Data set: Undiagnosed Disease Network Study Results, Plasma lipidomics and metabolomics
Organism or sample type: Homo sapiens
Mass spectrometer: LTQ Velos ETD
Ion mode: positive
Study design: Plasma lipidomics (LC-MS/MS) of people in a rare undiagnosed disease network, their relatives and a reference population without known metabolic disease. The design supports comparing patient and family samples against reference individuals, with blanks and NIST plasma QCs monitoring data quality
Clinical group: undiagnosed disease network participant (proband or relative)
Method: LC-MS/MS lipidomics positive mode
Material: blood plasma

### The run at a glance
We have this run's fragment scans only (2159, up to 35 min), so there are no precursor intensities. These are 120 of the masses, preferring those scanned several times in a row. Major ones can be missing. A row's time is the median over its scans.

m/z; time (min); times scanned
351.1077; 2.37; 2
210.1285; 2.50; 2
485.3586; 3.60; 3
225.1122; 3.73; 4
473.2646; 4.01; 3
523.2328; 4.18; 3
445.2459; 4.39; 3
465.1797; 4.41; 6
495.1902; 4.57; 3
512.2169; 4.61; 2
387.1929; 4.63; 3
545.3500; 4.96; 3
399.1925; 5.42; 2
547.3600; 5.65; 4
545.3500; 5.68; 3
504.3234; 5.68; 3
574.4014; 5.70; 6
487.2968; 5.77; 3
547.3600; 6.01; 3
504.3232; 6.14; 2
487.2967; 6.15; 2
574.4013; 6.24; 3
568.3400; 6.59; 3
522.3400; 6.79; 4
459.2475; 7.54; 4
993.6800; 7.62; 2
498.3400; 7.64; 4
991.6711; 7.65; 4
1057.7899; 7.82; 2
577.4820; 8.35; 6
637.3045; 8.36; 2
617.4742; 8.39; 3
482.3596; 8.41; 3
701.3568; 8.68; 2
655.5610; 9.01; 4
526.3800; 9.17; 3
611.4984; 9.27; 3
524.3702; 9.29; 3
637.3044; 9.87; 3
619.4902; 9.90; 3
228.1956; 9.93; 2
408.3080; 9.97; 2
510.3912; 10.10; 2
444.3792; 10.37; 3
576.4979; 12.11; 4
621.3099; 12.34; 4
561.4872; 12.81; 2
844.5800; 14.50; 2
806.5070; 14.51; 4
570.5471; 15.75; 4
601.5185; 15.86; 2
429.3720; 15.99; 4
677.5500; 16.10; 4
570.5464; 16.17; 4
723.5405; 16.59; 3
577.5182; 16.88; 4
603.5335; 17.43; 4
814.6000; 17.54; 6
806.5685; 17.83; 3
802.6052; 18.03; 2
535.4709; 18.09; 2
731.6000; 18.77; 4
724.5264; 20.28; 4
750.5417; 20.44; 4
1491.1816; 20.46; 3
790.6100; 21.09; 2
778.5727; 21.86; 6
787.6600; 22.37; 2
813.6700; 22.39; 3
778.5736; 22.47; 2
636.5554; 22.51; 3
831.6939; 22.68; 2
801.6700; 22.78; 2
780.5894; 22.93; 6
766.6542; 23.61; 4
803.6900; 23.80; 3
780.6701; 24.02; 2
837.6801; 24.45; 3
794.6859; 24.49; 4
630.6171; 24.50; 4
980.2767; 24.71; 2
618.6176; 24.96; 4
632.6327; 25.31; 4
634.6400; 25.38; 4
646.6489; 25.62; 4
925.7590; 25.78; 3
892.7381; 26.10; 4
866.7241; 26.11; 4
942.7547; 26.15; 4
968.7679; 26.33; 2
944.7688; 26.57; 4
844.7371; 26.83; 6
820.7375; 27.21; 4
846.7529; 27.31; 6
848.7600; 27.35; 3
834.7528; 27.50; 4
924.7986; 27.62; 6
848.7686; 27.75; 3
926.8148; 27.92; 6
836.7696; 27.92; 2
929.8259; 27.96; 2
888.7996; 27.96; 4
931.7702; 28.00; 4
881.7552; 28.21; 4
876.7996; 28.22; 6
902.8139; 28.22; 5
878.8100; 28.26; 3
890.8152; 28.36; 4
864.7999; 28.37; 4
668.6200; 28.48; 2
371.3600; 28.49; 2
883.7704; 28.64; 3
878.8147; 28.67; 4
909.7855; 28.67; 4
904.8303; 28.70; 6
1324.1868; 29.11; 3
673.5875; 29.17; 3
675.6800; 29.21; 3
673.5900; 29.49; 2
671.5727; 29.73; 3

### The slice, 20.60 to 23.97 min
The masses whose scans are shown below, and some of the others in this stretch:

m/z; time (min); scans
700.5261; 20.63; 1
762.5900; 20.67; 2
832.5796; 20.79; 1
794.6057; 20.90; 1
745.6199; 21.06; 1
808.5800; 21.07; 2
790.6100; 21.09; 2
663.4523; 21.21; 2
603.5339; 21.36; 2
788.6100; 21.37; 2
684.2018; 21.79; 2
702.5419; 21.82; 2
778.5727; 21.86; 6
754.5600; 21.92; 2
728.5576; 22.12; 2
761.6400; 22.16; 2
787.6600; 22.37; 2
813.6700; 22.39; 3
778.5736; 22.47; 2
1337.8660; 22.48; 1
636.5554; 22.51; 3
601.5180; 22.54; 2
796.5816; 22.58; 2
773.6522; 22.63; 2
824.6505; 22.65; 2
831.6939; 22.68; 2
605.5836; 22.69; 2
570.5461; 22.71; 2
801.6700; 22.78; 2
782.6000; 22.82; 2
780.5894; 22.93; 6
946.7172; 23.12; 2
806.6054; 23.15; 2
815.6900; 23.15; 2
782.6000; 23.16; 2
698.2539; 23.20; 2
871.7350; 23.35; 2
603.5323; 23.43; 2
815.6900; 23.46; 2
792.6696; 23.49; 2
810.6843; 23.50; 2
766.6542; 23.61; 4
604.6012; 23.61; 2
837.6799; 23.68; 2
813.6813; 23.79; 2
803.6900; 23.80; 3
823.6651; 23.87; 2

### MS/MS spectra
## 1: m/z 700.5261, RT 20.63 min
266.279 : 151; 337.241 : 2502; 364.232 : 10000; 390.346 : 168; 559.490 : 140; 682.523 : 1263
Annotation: Likely formula C39H74NO7P ([M+H]+, ion C39H75NO7P+). This scan alone may not settle the call.
Assigned peaks:
337.241 C23H31NO+•

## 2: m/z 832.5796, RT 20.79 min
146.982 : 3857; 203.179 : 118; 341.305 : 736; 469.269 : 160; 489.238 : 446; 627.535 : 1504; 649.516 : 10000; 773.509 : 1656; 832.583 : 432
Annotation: A weak lead: PC 38:4, C46H84NO8P, [M+Na]+.
Assigned peaks:
146.982 C2H5NaO4P+
341.305 C21H41O3+
489.238 C25H39NaO6P+
627.535 C41H71O4+
773.509 C43H75NaO8P+ (loss of C3H9N)
832.583 C46H84NNaO8P+ (precursor)

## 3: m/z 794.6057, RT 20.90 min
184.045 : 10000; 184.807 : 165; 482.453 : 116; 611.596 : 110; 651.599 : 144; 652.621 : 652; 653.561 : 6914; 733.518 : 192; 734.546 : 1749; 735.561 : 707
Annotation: Best ion formula, uncertain: C46H85NO7P+.

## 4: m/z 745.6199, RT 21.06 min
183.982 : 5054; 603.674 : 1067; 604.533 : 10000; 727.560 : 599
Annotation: Probably PE-Cer 40:1;O2, C42H85N2O6P, as [M+H]+. This scan alone may not settle the call.

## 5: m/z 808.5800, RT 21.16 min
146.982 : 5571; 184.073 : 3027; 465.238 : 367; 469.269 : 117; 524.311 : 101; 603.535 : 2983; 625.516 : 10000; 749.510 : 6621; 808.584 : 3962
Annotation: Best ion formula, uncertain: C44H84NNaO8P+.
Assigned peaks:
146.982 C2H5NaO4P+
603.535 C39H71O4+
749.510 C41H75NaO8P+ (loss of C3H9N)
808.584 C44H84NNaO8P+ (precursor)

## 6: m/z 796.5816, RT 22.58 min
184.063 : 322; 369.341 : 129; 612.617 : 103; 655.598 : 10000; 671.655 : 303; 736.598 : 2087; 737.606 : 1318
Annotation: Ion formula C45H83NO8P+; adduct and structure open. This scan alone may not settle the call.

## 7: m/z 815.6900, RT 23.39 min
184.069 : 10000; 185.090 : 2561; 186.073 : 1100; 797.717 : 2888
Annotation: Best ion formula, uncertain: C47H94N2O6P+. What was isolated is the M+2 isotope of that ion.

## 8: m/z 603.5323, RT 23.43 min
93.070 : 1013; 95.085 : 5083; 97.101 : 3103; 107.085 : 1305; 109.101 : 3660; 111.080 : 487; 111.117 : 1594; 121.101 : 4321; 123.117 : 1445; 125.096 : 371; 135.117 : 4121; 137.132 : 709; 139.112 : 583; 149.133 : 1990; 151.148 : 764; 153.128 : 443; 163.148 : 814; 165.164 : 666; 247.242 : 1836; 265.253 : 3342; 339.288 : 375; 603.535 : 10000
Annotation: Likely formula C39H72O5 ([M+H-H2O]+, ion C39H71O4+). Class: Glycerolipids.
Assigned peaks:
93.070 C7H9+
95.085 C7H11+
97.101 C7H13+
107.085 C8H11+
109.101 C8H13+
111.080 C7H11O+
111.117 C8H15+
121.101 C9H13+
123.117 C9H15+
125.096 C8H13O+
135.117 C10H15+
137.132 C10H17+
139.112 C9H15O+
149.133 C11H17+
151.148 C11H19+
153.128 C10H17O+
163.148 C12H19+
165.164 C12H21+
247.242 C18H31+
265.253 C18H33O+
339.288 C21H39O3+
603.535 C39H71O4+ (precursor)

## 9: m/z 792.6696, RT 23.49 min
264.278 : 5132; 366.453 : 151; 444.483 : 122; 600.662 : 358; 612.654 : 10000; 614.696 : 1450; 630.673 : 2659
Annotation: Ion formula C48H90NO7+; adduct and structure open. This scan alone may not settle the call.

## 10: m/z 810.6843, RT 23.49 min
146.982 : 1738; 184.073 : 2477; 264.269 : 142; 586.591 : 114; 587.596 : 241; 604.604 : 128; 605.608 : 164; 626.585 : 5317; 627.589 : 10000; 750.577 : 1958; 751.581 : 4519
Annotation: Best ion formula, uncertain: C48H92NO8+.

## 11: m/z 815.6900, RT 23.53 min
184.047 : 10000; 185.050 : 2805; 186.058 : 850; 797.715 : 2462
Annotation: Best ion formula, uncertain: C47H94N2O6P+. What was isolated is the M+2 isotope of that ion.

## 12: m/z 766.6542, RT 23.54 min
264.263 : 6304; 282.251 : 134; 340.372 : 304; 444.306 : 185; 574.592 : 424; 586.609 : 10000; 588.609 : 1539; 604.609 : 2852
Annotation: Ion formula C46H88NO7+; adduct and structure open. This scan alone may not settle the call.

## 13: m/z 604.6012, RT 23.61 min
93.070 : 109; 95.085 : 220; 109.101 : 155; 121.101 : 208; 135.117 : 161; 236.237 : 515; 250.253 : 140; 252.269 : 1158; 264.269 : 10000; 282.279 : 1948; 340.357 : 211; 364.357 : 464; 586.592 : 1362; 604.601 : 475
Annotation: [M+H-H2O]+ of Cer 18:1;O2/22:0, C40H79NO3 (rule-based lipid annotation).
Assigned peaks:
236.237 C16H30N+
252.269 C17H34N+
264.269 C18H34N+
282.279 C18H36NO+
364.357 C24H46NO+
586.592 C40H76NO+ (loss of H2O)
604.601 C40H78NO2+ (precursor)

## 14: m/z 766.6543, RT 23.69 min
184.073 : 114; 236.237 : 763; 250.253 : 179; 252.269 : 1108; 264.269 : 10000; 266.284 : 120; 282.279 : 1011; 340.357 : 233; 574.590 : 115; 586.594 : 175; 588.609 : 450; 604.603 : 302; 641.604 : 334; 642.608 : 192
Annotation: Likely formula C46H89NO8 ([M+H-H2O]+, ion C46H88NO7+).
Assigned peaks:
236.237 C16H30N+
252.269 C17H34N+
264.269 C18H34N+
282.279 C18H36NO+
588.609 C40H78NO+

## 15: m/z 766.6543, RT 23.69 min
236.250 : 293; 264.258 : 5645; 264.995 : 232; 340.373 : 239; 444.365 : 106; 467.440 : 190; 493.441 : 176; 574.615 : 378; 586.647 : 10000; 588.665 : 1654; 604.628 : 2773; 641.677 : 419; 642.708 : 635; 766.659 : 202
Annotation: Ion formula C46H88NO7+; adduct and structure open. This scan alone may not settle the call.

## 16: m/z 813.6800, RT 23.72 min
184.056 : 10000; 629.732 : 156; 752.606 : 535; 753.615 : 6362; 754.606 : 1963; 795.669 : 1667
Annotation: Best ion formula, uncertain: C47H94N2O6P+. This scan alone may not settle the call. Much of the strong signal is not assigned to this ion.

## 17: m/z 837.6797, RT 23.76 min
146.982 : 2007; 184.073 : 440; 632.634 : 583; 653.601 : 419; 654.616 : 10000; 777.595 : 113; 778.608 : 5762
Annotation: Probably SM 42:1;O2, C47H95N2O6P, as [M+Na]+.
Assigned peaks:
146.982 C2H5NaO4P+
632.634 C42H82NO2+
778.608 C44H86NNaO6P+ (loss of C3H9N)

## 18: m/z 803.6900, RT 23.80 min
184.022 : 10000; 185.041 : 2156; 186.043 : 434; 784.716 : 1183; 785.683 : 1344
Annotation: Best ion formula, uncertain: C46H94N2O6P+. What was isolated is the M+2 isotope of that ion.

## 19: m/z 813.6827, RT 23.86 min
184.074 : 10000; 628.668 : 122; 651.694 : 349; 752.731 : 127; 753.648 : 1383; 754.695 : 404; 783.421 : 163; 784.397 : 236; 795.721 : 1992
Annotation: Lipid: SM 42:2;O2 (C47H93N2O6P, [M+H]+).

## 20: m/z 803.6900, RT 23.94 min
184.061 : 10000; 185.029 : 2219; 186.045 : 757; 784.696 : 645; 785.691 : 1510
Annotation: Best ion formula, uncertain: C46H94N2O6P+. What was isolated is the M+2 isotope of that ion.

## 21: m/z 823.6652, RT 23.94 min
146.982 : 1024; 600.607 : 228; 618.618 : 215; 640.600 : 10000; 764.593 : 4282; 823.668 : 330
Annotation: Likely formula C46H93N2O6P ([M+Na]+, ion C46H93N2NaO6P+).
Assigned peaks:
146.982 C2H5NaO4P+
764.593 C43H84NNaO6P+ (loss of C3H9N)
823.668 C46H93N2NaO6P+ (precursor)

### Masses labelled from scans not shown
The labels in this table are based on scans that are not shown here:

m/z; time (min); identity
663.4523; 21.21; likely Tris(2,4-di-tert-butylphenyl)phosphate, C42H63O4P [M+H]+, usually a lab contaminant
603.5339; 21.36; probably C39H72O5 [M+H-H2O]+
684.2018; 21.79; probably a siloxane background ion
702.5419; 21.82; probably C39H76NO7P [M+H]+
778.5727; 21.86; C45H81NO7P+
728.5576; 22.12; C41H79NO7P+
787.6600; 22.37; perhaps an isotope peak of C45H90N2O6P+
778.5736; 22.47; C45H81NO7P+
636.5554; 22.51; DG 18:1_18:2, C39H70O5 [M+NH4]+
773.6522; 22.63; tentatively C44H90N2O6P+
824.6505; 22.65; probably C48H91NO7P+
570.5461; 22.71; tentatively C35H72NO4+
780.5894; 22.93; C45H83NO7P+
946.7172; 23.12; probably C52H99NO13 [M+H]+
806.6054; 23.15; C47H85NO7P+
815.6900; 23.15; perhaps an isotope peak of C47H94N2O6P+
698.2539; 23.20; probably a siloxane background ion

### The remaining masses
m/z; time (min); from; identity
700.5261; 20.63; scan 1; probably C39H74NO7P [M+H]+
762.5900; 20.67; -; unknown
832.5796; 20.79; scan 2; tentatively PC 38:4, C46H84NO8P [M+Na]+
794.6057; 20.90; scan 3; tentatively C46H85NO7P+
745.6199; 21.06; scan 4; likely PE-Cer 40:1;O2, C42H85N2O6P [M+H]+
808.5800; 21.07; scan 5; tentatively C44H84NNaO8P+
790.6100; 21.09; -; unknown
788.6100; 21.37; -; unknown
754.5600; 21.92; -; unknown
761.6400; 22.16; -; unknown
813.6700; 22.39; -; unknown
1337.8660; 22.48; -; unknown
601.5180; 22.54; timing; probably [M+H-H2O]+ of the molecule that gives 636.5554 (DG 18:1_18:2)
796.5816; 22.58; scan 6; probably C45H83NO8P+
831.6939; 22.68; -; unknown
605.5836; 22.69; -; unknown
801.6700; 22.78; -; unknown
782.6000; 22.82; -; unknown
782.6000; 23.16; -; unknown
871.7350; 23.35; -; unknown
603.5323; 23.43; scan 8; probably C39H72O5 [M+H-H2O]+
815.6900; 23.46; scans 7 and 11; perhaps an isotope peak of C47H94N2O6P+
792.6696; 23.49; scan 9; probably C48H90NO7+
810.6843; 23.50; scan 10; tentatively C48H92NO8+
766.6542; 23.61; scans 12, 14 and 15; probably C46H89NO8 [M+H-H2O]+
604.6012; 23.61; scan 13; Cer 18:1;O2/22:0, C40H79NO3 [M+H-H2O]+
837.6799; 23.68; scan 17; likely SM 42:1;O2, C47H95N2O6P [M+Na]+
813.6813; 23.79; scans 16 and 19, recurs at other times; SM 42:2;O2, C47H93N2O6P [M+H]+ (perhaps background, or a peak's tail)
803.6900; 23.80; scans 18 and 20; perhaps an isotope peak of C46H94N2O6P+
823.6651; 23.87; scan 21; probably C46H93N2O6P [M+Na]+

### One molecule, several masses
- At 22.51 min, 2 masses probably come from one molecule, DG 18:1_18:2 (C39H70O5): 636.5554 [M+NH4]+ and 601.5180 [M+H-H2O]+.